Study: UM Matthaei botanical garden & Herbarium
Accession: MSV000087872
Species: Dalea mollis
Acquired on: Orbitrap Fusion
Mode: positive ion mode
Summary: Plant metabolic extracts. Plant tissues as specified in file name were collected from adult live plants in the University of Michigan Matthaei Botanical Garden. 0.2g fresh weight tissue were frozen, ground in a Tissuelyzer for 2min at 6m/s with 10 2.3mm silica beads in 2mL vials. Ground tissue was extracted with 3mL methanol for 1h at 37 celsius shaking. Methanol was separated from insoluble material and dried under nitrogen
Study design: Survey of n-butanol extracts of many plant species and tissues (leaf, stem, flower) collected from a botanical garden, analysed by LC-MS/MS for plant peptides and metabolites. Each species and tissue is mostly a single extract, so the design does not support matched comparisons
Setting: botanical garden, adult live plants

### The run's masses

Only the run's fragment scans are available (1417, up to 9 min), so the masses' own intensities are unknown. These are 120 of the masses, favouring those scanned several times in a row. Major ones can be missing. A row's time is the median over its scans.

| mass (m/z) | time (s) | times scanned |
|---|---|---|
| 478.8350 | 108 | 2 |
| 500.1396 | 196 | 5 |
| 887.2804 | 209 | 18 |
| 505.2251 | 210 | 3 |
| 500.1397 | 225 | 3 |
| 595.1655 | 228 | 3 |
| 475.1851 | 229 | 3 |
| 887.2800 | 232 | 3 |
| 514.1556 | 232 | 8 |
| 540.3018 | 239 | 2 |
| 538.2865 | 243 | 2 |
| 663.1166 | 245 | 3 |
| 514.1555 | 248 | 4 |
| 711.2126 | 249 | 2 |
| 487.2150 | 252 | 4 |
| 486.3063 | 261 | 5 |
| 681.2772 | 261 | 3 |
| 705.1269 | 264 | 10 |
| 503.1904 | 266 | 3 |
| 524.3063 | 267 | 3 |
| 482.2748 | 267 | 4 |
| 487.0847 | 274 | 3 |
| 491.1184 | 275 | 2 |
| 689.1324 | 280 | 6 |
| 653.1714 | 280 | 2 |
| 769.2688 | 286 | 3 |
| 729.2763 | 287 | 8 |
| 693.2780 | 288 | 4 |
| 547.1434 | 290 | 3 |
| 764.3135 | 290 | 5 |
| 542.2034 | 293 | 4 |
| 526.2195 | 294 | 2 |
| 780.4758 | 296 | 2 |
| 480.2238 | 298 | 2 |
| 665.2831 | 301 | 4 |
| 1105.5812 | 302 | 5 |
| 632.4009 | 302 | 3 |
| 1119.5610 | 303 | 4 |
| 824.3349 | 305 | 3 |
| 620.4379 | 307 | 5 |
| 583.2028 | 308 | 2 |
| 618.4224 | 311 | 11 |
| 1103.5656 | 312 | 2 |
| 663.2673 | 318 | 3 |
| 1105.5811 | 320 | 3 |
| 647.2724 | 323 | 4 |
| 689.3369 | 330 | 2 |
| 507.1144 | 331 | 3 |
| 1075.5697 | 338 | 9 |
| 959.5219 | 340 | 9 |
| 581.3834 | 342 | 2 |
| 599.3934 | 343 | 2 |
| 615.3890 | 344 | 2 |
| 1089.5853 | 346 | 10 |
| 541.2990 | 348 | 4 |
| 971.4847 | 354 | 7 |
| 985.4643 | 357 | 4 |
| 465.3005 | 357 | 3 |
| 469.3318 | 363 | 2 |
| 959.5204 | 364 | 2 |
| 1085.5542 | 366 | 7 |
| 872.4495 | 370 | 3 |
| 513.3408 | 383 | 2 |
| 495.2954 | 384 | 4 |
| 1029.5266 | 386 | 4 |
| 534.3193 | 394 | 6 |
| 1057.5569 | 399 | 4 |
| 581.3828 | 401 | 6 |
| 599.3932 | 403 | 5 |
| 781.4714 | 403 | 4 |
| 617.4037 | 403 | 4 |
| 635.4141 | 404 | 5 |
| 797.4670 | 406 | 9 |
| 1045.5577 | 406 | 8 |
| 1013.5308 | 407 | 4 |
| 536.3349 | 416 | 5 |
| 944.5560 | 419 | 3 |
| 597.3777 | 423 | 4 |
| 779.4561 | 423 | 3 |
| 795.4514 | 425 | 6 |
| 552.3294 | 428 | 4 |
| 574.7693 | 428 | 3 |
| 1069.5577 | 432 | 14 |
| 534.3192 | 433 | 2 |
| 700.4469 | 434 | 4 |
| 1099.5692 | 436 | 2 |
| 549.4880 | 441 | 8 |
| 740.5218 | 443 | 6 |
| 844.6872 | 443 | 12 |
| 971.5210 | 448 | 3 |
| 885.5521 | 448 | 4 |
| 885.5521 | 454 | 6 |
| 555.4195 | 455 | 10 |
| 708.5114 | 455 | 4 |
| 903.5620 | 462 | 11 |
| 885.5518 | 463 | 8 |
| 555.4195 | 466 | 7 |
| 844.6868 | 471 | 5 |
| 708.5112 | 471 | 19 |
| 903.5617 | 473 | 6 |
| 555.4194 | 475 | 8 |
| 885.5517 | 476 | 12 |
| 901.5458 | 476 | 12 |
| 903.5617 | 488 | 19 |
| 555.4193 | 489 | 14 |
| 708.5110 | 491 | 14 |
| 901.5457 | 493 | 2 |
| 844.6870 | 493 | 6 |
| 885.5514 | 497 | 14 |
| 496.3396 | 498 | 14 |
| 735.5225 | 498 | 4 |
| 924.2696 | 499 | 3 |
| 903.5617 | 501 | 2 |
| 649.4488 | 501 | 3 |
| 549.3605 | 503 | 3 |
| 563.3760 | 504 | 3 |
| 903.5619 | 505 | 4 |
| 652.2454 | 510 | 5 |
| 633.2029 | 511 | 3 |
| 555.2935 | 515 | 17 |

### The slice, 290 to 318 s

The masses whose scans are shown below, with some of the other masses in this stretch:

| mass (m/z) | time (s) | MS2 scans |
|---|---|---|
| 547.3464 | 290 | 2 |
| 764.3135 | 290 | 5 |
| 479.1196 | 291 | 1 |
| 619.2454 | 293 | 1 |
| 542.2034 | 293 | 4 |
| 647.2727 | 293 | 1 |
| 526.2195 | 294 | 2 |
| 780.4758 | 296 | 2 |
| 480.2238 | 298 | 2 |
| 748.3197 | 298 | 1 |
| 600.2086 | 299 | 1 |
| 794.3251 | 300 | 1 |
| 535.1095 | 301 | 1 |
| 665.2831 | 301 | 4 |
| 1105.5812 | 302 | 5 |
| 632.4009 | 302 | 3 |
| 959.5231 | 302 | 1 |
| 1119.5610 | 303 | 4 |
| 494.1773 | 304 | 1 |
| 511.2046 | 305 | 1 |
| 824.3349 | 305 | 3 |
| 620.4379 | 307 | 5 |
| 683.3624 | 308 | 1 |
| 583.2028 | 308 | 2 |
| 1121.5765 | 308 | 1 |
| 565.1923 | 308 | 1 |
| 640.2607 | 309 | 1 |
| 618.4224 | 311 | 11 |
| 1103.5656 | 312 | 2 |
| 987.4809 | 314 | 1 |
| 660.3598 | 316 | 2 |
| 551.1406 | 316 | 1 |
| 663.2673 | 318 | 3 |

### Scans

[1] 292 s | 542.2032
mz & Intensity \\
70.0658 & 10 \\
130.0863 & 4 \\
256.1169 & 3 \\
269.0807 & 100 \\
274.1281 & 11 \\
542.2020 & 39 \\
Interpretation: The ion is C28H32NO10+. Likely class: Isoflavonoids.
Peaks: 542.2020: C28H32NO10+ (precursor) | 274.1281: C12H20NO6+ | 269.0807: C16H13O4+ | 70.0658: C4H8N+

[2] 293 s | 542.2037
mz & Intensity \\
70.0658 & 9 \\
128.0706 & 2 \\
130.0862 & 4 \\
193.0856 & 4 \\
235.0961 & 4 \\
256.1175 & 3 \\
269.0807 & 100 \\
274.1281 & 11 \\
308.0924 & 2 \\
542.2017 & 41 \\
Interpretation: The ion is C28H32NO10+. Likely class: Isoflavonoids.
Peaks: 542.2017: C28H32NO10+ (precursor) | 274.1281: C12H20NO6+ | 269.0807: C16H13O4+ | 193.0856: C11H13O3+ | 130.0862: C6H12NO2+ | 70.0658: C4H8N+

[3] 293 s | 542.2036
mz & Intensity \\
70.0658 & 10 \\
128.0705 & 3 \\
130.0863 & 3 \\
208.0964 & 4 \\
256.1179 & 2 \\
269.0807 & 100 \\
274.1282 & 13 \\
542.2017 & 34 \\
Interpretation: The ion is C28H32NO10+. Likely class: Isoflavonoids.
Peaks: 542.2017: C28H32NO10+ (precursor) | 274.1282: C12H20NO6+ | 269.0807: C16H13O4+ | 70.0658: C4H8N+

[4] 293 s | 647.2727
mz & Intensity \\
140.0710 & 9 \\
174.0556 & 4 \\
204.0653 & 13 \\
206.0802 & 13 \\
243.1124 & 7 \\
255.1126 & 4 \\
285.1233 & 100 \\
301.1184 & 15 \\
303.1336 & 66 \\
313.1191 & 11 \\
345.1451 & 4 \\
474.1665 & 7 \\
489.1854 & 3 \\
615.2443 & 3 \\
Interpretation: By mass alone: 140.0710 C7H10NO2+. Formula candidates: C37H40N2NaO7+, score 0.09. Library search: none.

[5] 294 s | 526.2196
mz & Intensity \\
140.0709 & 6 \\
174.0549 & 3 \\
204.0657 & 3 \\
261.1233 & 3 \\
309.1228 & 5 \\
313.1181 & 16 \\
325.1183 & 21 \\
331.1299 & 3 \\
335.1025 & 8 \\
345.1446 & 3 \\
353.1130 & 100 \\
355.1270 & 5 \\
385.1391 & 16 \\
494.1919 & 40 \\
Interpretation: Best ion formula, uncertain: C27H32N3O8+.
Peaks: 494.1919: C26H28N3O7+ (CH4O lost) | 385.1391: C20H21N2O6+ | 353.1130: C19H17N2O5+ | 335.1025: C19H15N2O4+ | 325.1183: C18H17N2O4+ | 313.1181: C17H17N2O4+ | 309.1228: C18H17N2O3+ | 140.0709: C7H10NO2+

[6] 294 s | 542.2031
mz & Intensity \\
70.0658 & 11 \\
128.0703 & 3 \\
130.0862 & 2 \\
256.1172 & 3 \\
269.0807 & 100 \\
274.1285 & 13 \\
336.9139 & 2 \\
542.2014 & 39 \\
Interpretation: The ion is C28H32NO10+. Likely class: Isoflavonoids.
Peaks: 542.2014: C28H32NO10+ (precursor) | 274.1285: C12H20NO6+ | 269.0807: C16H13O4+ | 70.0658: C4H8N+

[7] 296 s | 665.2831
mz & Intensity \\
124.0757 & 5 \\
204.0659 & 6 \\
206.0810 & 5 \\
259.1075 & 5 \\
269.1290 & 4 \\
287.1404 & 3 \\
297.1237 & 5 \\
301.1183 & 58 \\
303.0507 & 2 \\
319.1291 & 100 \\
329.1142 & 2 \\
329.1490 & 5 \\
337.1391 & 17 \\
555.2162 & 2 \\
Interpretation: Best ion formula, uncertain: C34H41N4O10+. A better scan would help confirm this.
Peaks: 337.1391: C16H21N2O6+ | 329.1490: C18H21N2O4+ | 319.1291: C16H19N2O5+ | 301.1183: C16H17N2O4+ | 297.1237: C17H17N2O3+ | 259.1075: C14H15N2O3+ | 206.0810: C11H12NO3+ | 204.0659: C11H10NO3+ | 124.0757: C7H10NO+

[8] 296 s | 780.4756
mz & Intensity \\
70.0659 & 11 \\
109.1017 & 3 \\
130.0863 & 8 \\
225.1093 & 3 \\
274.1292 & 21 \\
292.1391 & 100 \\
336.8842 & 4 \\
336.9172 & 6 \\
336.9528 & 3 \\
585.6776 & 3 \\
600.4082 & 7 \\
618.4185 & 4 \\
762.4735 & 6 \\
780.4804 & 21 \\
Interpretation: By mass alone: 130.0863 C6H12NO2+, 70.0659 C4H8N+. No confident formula. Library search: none.

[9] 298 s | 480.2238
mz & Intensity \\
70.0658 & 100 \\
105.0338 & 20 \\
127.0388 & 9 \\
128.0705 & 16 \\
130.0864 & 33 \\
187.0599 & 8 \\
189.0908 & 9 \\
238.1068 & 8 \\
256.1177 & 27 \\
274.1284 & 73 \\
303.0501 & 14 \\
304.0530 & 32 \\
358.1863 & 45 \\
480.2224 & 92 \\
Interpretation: Best ion formula, uncertain: C24H34NO9+. A better scan would help confirm this.
Peaks: 480.2224: C24H34NO9+ (precursor) | 358.1863: C17H28NO7+ | 274.1284: C12H20NO6+ | 256.1177: C12H18NO5+ | 238.1068: C12H16NO4+ | 189.0908: C12H13O2+ | 187.0599: C8H11O5+ | 127.0388: C6H7O3+ | 105.0338: C7H5O+

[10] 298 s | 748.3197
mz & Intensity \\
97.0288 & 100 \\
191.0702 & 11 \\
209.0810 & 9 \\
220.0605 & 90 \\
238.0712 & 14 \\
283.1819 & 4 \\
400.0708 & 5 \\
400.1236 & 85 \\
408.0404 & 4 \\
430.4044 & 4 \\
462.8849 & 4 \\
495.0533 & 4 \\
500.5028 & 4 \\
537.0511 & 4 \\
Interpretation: By mass alone: 97.0288 C5H5O2+. Formula candidates: C34H54NO15S+, score 0.27. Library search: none.

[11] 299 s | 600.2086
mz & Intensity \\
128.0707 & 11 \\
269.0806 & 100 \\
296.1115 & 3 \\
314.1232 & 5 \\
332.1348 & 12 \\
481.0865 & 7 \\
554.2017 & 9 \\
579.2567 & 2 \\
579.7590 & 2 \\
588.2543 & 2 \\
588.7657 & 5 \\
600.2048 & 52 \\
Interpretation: Best ion formula, uncertain: C30H34NO12+.
Peaks: 600.2048: C30H34NO12+ (precursor) | 554.2017: C29H32NO10+ (CH2O2 lost) | 332.1348: C14H22NO8+ | 314.1232: C14H20NO7+ | 269.0806: C16H13O4+ | 128.0707: C6H10NO2+

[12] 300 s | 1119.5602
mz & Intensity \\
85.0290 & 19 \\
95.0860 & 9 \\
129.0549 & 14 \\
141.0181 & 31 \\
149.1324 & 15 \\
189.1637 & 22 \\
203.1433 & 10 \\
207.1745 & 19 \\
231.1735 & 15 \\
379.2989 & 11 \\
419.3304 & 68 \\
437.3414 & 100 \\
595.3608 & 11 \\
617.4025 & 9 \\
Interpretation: Tentatively Lablaboside B, CC1OC(OC2C(OC3C(OC4CCC5(C)C(CCC6(C)C5CC=C5C7CC(C)(C)CCC7(C(=O)OC7OC(CO)C(O)C(O)C7O)CCC56C)C4(C)CO)OC(C(=O)O)C(O)C3O)OC(CO)C(O)C2O)C(O)C(O)C1O or a related isomer (C54H86O24, [M+H]+). Likely class: Prenol lipids.
Peaks: 617.4025: C36H57O8+ | 437.3414: C30H45O2+ | 419.3304: C30H43O+ | 379.2989: C27H39O+ | 231.1735: C16H23O+ | 207.1745: C14H23O+ | 203.1433: C14H19O+ | 189.1637: C14H21+ | 149.1324: C11H17+ | 141.0181: C6H5O4+ | 129.0549: C6H9O3+ | 95.0860: C7H11+ | 85.0290: C4H5O2+

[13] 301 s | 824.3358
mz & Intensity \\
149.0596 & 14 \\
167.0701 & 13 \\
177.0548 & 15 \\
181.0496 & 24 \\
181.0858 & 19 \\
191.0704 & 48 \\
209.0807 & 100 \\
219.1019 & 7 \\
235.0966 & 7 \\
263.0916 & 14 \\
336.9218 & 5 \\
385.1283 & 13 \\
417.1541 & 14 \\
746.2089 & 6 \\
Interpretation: Ion C39H54NO18+, likely [M+NH4]+ of C39H50O18; structure open. Likely class: Lignan glycosides.
Ranked candidates for C39H50O18 [M+NH4]+: COc1cc(C2OCC3C(c4cc(OC)c(OC(CO)C(O)c5cc(OC)c(OC6OC(CO)C(O)C(O)C6O)c(OC)c5)c(OC)c4)OCC23)cc(OC)c1O (9%) | COc1cc(C(O)C(CO)Oc2c(OC)cc(C3OCC4C(c5cc(OC)c(OC6OC(CO)C(O)C(O)C6O)c(OC)c5)OCC34)cc2OC)cc(OC)c1O (7%) | none of these (84%)
Peaks: 417.1541: C22H25O8+ | 385.1283: C21H21O7+ | 263.0916: C14H15O5+ | 235.0966: C13H15O4+ | 219.1019: C13H15O3+ | 209.0807: C11H13O4+ | 191.0704: C11H11O3+ | 181.0858: C10H13O3+ | 181.0496: C9H9O4+ | 177.0548: C10H9O3+ | 167.0701: C9H11O3+ | 149.0596: C9H9O2+

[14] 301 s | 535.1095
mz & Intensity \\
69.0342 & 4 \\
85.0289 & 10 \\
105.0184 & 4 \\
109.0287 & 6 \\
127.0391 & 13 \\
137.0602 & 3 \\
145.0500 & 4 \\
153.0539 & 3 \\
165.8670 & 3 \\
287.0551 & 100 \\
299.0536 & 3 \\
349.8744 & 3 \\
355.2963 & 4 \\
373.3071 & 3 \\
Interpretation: Likely UNII-Y21Y84KXUM, O=C(O)CC(=O)OCC1OC(Oc2c(-c3ccc(O)cc3)oc3cc(O)cc(O)c3c2=O)C(O)C(O)C1O or a close isomer (C24H22O14, [M+H]+). Likely class: Flavonoids.
Peaks: 287.0551: C15H11O6+ | 127.0391: C6H7O3+ | 109.0287: C6H5O2+ | 85.0289: C4H5O2+

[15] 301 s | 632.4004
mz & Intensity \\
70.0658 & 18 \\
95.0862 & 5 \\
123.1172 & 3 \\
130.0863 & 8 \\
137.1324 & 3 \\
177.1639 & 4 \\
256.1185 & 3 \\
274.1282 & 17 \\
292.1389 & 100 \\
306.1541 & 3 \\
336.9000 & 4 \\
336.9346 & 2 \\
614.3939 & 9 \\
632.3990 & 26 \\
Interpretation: Formula candidates: C32H58NO11+, score 0.58. Assuming C32H58NO11+: fragments: 292.1389 C12H22NO7+, 274.1282 C12H20NO6+, 95.0862 C7H11+. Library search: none.

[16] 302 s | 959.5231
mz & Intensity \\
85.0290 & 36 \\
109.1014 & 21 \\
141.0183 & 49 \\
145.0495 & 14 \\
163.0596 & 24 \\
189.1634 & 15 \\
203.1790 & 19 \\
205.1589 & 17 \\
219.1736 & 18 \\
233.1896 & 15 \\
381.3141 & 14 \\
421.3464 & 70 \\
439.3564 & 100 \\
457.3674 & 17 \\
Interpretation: Ion C48H79O19+, likely [M+H]+ of C48H78O19; structure open.
Ranked candidates for C48H78O19 [M+H]+: CC1OC(OC2C(OC3C(OC4CCC5(C)C(CCC6(C)C5CC=C5C7CC(C)(CO)CC(O)C7(C)CCC56C)C4(C)CO)OC(C(=O)O)C(O)C3O)OC(CO)C(O)C2O)C(O)C(O)C1O (20%) | soyasaponin A3, CC1OC(OC2C(OC3C(OC4CCC5(C)C(CCC6(C)C5CC=C5C7CC(C)(C)C(O)C(O)C7(C)CCC56C)C4(C)CO)OC(C(=O)O)C(O)C3O)OC(CO)C(O)C2O)C(O)C(O)C1O (10%) | none of these (70%)
Peaks: 457.3674: C30H49O3+ | 439.3564: C30H47O2+ | 421.3464: C30H45O+ | 381.3141: C27H41O+ | 233.1896: C16H25O+ | 219.1736: C15H23O+ | 205.1589: C14H21O+ | 203.1790: C15H23+ | 189.1634: C14H21+ | 163.0596: C6H11O5+ | 145.0495: C6H9O4+ | 141.0183: C6H5O4+ | 109.1014: C8H13+ | 85.0290: C4H5O2+

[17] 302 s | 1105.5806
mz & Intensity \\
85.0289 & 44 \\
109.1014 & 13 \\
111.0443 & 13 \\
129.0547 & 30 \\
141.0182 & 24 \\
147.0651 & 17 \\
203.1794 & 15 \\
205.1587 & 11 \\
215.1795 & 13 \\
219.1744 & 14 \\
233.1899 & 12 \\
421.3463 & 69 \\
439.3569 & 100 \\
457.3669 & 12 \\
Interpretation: Tentatively CC1OC(OC2C(OC3C(OC4CCC5(C)C(CCC6(C)C5CC=C5C7CC(C)(CO)CC(OC8OC(C)C(O)C(O)C8O)C7(C)CCC56C)C4(C)CO)OC(C(=O)O)C(O)C3O)OC(CO)C(O)C2O)C(O)C(O)C1O or a related isomer (C54H88O23, [M+H]+). Likely class: Prenol lipids.
Peaks: 457.3669: C30H49O3+ | 439.3569: C30H47O2+ | 421.3463: C30H45O+ | 233.1899: C16H25O+ | 219.1744: C15H23O+ | 215.1795: C16H23+ | 205.1587: C14H21O+ | 203.1794: C15H23+ | 147.0651: C6H11O4+ | 141.0182: C6H5O4+ | 129.0547: C6H9O3+ | 111.0443: C6H7O2+ | 109.1014: C8H13+ | 85.0289: C4H5O2+

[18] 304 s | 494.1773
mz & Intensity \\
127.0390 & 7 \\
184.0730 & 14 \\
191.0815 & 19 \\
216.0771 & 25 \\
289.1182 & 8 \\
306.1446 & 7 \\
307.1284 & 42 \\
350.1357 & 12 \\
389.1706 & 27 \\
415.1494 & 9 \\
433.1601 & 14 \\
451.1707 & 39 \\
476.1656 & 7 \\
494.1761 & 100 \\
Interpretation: Precursor loses H2O to 476.1656, HNCO to 451.1707. Formula candidates: C22H28N3O10+, score 0.61. Top candidate: [M+H]+ of C22H27N3O10. Assuming C22H28N3O10+: assigned product ions: 476.1656 C22H26N3O9+, 451.1707 C21H27N2O9+, 433.1601 C21H25N2O8+, 415.1494 C21H23N2O7+, 389.1706 C20H25N2O6+, 350.1357 C16H20N3O6+, 307.1284 C15H19N2O5+, 306.1446 C15H20N3O4+, 289.1182 C15H17N2O4+, 216.0771 C11H10N3O2+, 191.0815 C10H11N2O2+, 127.0390 C6H7O3+. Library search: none.

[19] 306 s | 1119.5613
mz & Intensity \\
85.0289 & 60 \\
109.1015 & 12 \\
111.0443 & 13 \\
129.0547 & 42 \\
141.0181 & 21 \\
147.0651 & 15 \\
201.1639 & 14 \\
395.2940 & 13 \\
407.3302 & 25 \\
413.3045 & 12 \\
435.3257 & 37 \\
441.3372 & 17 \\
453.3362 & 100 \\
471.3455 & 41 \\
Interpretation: Ion C54H87O24+, likely [M+H]+ of C54H86O24; structure open. Likely class: Prenol lipids.
Peaks: 471.3455: C30H47O4+ | 453.3362: C30H45O3+ | 441.3372: C29H45O3+ | 435.3257: C30H43O2+ | 413.3045: C27H41O3+ | 407.3302: C29H43O+ | 395.2940: C27H39O2+ | 201.1639: C15H21+ | 147.0651: C6H11O4+ | 141.0181: C6H5O4+ | 129.0547: C6H9O3+ | 111.0443: C6H7O2+ | 109.1015: C8H13+ | 85.0289: C4H5O2+

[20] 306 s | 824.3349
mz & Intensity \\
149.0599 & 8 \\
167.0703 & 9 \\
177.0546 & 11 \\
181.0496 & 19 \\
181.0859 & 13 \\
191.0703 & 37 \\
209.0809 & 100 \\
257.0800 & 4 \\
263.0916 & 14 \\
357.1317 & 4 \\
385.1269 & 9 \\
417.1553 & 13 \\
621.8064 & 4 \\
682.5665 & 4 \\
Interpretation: Ion C39H54NO18+, likely [M+NH4]+ of C39H50O18; structure open. Likely class: Lignan glycosides.
Ranked candidates for C39H50O18 [M+NH4]+: COc1cc(C2OCC3C(c4cc(OC)c(OC(CO)C(O)c5cc(OC)c(OC6OC(CO)C(O)C(O)C6O)c(OC)c5)c(OC)c4)OCC23)cc(OC)c1O (9%) | COc1cc(C(O)C(CO)Oc2c(OC)cc(C3OCC4C(c5cc(OC)c(OC6OC(CO)C(O)C(O)C6O)c(OC)c5)OCC34)cc2OC)cc(OC)c1O (7%) | none of these (84%)
Peaks: 417.1553: C22H25O8+ | 385.1269: C21H21O7+ | 263.0916: C14H15O5+ | 209.0809: C11H13O4+ | 191.0703: C11H11O3+ | 181.0859: C10H13O3+ | 181.0496: C9H9O4+ | 177.0546: C10H9O3+ | 167.0703: C9H11O3+ | 149.0599: C9H9O2+

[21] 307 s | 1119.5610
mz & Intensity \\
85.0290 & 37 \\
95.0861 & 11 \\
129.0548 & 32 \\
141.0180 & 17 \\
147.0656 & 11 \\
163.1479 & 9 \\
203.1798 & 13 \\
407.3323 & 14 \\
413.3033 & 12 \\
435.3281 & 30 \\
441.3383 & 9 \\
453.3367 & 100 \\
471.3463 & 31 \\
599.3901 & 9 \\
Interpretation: Ion C54H87O24+, likely [M+H]+ of C54H86O24; structure open. Likely class: Prenol lipids.
Peaks: 471.3463: C30H47O4+ | 453.3367: C30H45O3+ | 441.3383: C29H45O3+ | 435.3281: C30H43O2+ | 413.3033: C27H41O3+ | 407.3323: C29H43O+ | 203.1798: C15H23+ | 163.1479: C12H19+ | 147.0656: C6H11O4+ | 141.0180: C6H5O4+ | 129.0548: C6H9O3+ | 95.0861: C7H11+ | 85.0290: C4H5O2+

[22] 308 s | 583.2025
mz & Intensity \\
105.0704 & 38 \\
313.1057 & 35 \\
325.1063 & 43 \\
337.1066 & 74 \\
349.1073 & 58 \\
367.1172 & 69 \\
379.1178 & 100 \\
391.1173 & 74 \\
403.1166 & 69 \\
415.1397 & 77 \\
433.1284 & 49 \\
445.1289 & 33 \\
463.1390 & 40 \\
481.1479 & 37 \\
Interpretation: Likely O=C(CCc1ccccc1)c1c(O)c(C2OC(CO)C(O)C(O)C2O)c(O)c(C2OC(CO)C(O)C(O)C2O)c1O (C27H34O14, [M+H]+).

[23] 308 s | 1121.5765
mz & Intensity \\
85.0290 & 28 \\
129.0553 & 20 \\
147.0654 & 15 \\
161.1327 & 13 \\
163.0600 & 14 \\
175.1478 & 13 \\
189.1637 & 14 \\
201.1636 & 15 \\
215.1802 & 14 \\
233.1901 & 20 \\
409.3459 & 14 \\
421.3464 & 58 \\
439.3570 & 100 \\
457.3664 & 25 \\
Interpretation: Tentatively CC1OC(OC2C(OC3C(OC4CCC5(C)C(CCC6(C)C5CC=C5C7CC(C)(C)C(O)C(OC8OC(CO)C(O)C(O)C8O)C7(C)CCC56C)C4(C)CO)OC(C(=O)O)C(O)C3O)OC(CO)C(O)C2O)C(O)C(O)C1O or a related isomer (C54H88O24, [M+H]+). Likely class: Prenol lipids.
Peaks: 457.3664: C30H49O3+ | 439.3570: C30H47O2+ | 421.3464: C30H45O+ | 409.3459: C29H45O+ | 233.1901: C16H25O+ | 215.1802: C16H23+ | 201.1636: C15H21+ | 189.1637: C14H21+ | 175.1478: C13H19+ | 163.0600: C6H11O5+ | 161.1327: C12H17+ | 147.0654: C6H11O4+ | 129.0553: C6H9O3+ | 85.0290: C4H5O2+

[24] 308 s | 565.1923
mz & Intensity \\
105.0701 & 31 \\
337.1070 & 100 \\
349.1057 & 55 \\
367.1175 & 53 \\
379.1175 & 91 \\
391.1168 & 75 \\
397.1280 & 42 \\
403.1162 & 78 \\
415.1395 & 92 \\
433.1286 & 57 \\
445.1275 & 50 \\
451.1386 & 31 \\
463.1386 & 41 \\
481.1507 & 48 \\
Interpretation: Appears at about the same time as scan 22, and together they fit one molecule, C27H34O14, as [M+H]+ there and [M+H-H2O]+ here. So this ion is probably C27H33O13+.
Ranked candidates for C27H34O14 [M+H-H2O]+: O=C(CCc1ccccc1)c1c(O)c(C2OC(CO)C(O)C(O)C2O)c(O)c(C2OC(CO)C(O)C(O)C2O)c1O (20%) | none of these (80%)
Peaks: 481.1507: C26H25O9+ | 463.1386: C26H23O8+ | 451.1386: C25H23O8+ | 445.1275: C26H21O7+ | 433.1286: C25H21O7+ | 415.1395: C22H23O8+ | 403.1162: C24H19O6+ | 397.1280: C22H21O7+ | 367.1175: C21H19O6+ | 337.1070: C20H17O5+ | 105.0701: C8H9+

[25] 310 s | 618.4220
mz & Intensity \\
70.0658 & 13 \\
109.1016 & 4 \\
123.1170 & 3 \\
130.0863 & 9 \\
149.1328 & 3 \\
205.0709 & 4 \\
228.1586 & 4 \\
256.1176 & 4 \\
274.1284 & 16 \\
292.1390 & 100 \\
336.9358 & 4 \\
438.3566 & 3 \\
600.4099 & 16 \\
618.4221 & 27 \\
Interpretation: Precursor loses H2O to 600.4099. Formula candidates: C32H60NO10+, score 0.88. Top candidate: [M+H]+ of C32H59NO10. Assuming C32H60NO10+: fragment formulas: 600.4099 C32H58NO9+, 292.1390 C12H22NO7+, 274.1284 C12H20NO6+, 256.1176 C12H18NO5+, 130.0863 C6H12NO2+, 109.1016 C8H13+, 70.0658 C4H8N+. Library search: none.

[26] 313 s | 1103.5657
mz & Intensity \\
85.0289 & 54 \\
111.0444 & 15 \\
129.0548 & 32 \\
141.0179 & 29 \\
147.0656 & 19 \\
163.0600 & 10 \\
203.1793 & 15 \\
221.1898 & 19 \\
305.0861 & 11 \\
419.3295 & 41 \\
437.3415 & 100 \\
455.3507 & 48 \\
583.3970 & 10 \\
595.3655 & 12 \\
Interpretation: Tentatively CC1OC(OC2C(OC3C(OC4CCC5(C)C(CCC6(C)C5CC=C5C7CC(C)(C)CC(OC8OC(C)C(O)C(O)C8O)C7(C)CC(=O)C56C)C4(C)CO)OC(C(=O)O)C(O)C3O)OC(CO)C(O)C2O)C(O)C(O)C1O or a related isomer (C54H86O23, [M+H]+).
Ranked candidates for C54H86O23 [M+H]+: CC1OC(OC2C(OC3C(OC4CCC5(C)C(CCC6(C)C5CC=C5C7CC(C)(C)CC(OC8OC(C)C(O)C(O)C8O)C7(C)CC(=O)C56C)C4(C)CO)OC(C(=O)O)C(O)C3O)OC(CO)C(O)C2O)C(O)C(O)C1O (19%) | CC1OC(OC2C(OC3CCC4(C)C(CCC5(C)C4CCC46OCC7(CCC(C)(C)CC74)C(=O)CC56C)C3(C)C)OC(C(=O)O)C(OC3OC(CO)C(O)C(OC4OC(CO)C(O)C(O)C4O)C3O)C2O)C(O)C(O)C1O (5%) | CC1OC(OC2C(OC3C(OC4CCC5(C)C(CCC6(C)C5CC=C5C7CC(C)(C)C(OC8OC(C)C(O)C(O)C8O)CC7(C)CCC56C)C4(C)CO)OC(C(=O)O)C(O)C3O)OC(C(=O)O)C(O)C2O)C(O)C(O)C1O (4%) | none of these (72%)
Peaks: 455.3507: C30H47O3+ | 437.3415: C30H45O2+ | 419.3295: C30H43O+ | 305.0861: C12H17O9+ | 221.1898: C15H25O+ | 203.1793: C15H23+ | 163.0600: C6H11O5+ | 147.0656: C6H11O4+ | 141.0179: C6H5O4+ | 129.0548: C6H9O3+ | 111.0444: C6H7O2+ | 85.0289: C4H5O2+

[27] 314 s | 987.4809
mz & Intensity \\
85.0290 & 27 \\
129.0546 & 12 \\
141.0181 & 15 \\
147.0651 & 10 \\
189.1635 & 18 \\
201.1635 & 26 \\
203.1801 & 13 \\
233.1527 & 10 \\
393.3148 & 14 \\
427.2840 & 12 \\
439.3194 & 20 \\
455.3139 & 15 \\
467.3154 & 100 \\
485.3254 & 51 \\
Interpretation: Ion C48H75O21+, likely [M+H]+ of C48H74O21; structure open.
Peaks: 485.3254: C30H45O5+ | 467.3154: C30H43O4+ | 455.3139: C29H43O4+ | 439.3194: C29H43O3+ | 427.2840: C27H39O4+ | 393.3148: C28H41O+ | 233.1527: C15H21O2+ | 203.1801: C15H23+ | 201.1635: C15H21+ | 189.1635: C14H21+ | 147.0651: C6H11O4+ | 141.0181: C6H5O4+ | 129.0546: C6H9O3+ | 85.0290: C4H5O2+

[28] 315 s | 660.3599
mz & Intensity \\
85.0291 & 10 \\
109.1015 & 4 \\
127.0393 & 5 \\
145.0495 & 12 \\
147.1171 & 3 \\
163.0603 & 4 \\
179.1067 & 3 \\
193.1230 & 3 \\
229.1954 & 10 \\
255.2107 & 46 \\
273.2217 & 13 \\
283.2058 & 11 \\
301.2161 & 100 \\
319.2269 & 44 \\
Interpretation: Ion C32H54NO13+, likely [M+NH4]+ of C32H50O13; structure open. Likely class: Prenol lipids.
Peaks: 319.2269: C20H31O3+ | 301.2161: C20H29O2+ | 283.2058: C20H27O+ | 273.2217: C19H29O+ | 255.2107: C19H27+ | 229.1954: C17H25+ | 145.0495: C6H9O4+ | 127.0393: C6H7O3+ | 109.1015: C8H13+ | 85.0291: C4H5O2+

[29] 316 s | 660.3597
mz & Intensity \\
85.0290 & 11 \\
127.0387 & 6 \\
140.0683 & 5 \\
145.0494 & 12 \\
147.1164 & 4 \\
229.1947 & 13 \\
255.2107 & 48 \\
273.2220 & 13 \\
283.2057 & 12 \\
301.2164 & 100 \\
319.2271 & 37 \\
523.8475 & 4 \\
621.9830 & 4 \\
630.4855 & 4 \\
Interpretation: Ion C32H54NO13+, likely [M+NH4]+ of C32H50O13; structure open. Likely class: Prenol lipids.
Peaks: 319.2271: C20H31O3+ | 301.2164: C20H29O2+ | 283.2057: C20H27O+ | 273.2220: C19H29O+ | 255.2107: C19H27+ | 229.1947: C17H25+ | 147.1164: C11H15+ | 145.0494: C6H9O4+ | 127.0387: C6H7O3+ | 85.0290: C4H5O2+

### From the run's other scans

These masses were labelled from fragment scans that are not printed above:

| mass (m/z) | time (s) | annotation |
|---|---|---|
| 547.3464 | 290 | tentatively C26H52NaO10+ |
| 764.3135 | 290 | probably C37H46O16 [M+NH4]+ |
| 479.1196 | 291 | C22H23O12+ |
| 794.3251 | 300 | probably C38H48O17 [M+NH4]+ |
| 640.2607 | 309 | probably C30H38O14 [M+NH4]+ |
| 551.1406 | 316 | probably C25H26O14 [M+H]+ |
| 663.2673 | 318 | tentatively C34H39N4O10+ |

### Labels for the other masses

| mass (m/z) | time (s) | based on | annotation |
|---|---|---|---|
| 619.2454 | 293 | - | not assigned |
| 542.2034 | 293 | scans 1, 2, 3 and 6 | C28H32NO10+ |
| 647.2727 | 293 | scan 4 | not assigned |
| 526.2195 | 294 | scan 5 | tentatively C27H32N3O8+ |
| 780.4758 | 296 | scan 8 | not assigned |
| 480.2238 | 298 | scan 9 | tentatively C24H34NO9+ |
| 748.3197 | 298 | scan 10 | not assigned |
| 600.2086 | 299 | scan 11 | tentatively C30H34NO12+ |
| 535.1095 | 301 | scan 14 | likely UNII-Y21Y84KXUM or an isomer, C24H22O14 [M+H]+ |
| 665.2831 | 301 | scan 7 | tentatively C34H41N4O10+ |
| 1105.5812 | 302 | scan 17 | tentatively CC1OC(OC2C(OC3C(OC4CCC5(C)C(CCC6(C)C5CC=C5C7CC(C)(CO)CC(OC8OC(C)C(O)C(O)C8O)C7(C)CCC56C)C4(C)CO)OC(C(=O)O)C(O)C3O)OC(CO)C(O)C2O)C(O)C(O)C1O or an isomer, C54H88O23 [M+H]+ |
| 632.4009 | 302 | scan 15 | not assigned |
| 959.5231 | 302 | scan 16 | probably C48H78O19 [M+H]+ |
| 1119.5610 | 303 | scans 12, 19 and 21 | tentatively Lablaboside B or an isomer, C54H86O24 [M+H]+ |
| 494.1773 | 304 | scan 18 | not assigned |
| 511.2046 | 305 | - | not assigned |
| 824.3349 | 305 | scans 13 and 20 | probably C39H50O18 [M+NH4]+ |
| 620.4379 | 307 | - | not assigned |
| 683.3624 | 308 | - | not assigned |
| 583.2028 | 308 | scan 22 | likely O=C(CCc1ccccc1)c1c(O)c(C2OC(CO)C(O)C(O)C2O)c(O)c(C2OC(CO)C(O)C(O)C2O)c1O, C27H34O14 [M+H]+ |
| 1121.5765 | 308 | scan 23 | tentatively CC1OC(OC2C(OC3C(OC4CCC5(C)C(CCC6(C)C5CC=C5C7CC(C)(C)C(O)C(OC8OC(CO)C(O)C(O)C8O)C7(C)CCC56C)C4(C)CO)OC(C(=O)O)C(O)C3O)OC(CO)C(O)C2O)C(O)C(O)C1O or an isomer, C54H88O24 [M+H]+ |
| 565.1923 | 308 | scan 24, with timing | probably [M+H-H2O]+ of the molecule that gives 583.2028 (C27H34O14) |
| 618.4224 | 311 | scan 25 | not assigned |
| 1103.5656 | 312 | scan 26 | tentatively CC1OC(OC2C(OC3C(OC4CCC5(C)C(CCC6(C)C5CC=C5C7CC(C)(C)CC(OC8OC(C)C(O)C(O)C8O)C7(C)CC(=O)C56C)C4(C)CO)OC(C(=O)O)C(O)C3O)OC(CO)C(O)C2O)C(O)C(O)C1O or an isomer, C54H86O23 [M+H]+ |
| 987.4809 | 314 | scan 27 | probably C48H74O21 [M+H]+ |
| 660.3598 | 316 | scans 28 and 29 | probably C32H50O13 [M+NH4]+ |

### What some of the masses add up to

- At 308 s, 2 masses probably come from one molecule, likely O=C(CCc1ccccc1)c1c(O)c(C2OC(CO)C(O)C(O)C2O)c(O)c(C2OC(CO)C(O)C(O)C2O)c1O (C27H34O14): 583.2028 [M+H]+ and 565.1923 [M+H-H2O]+.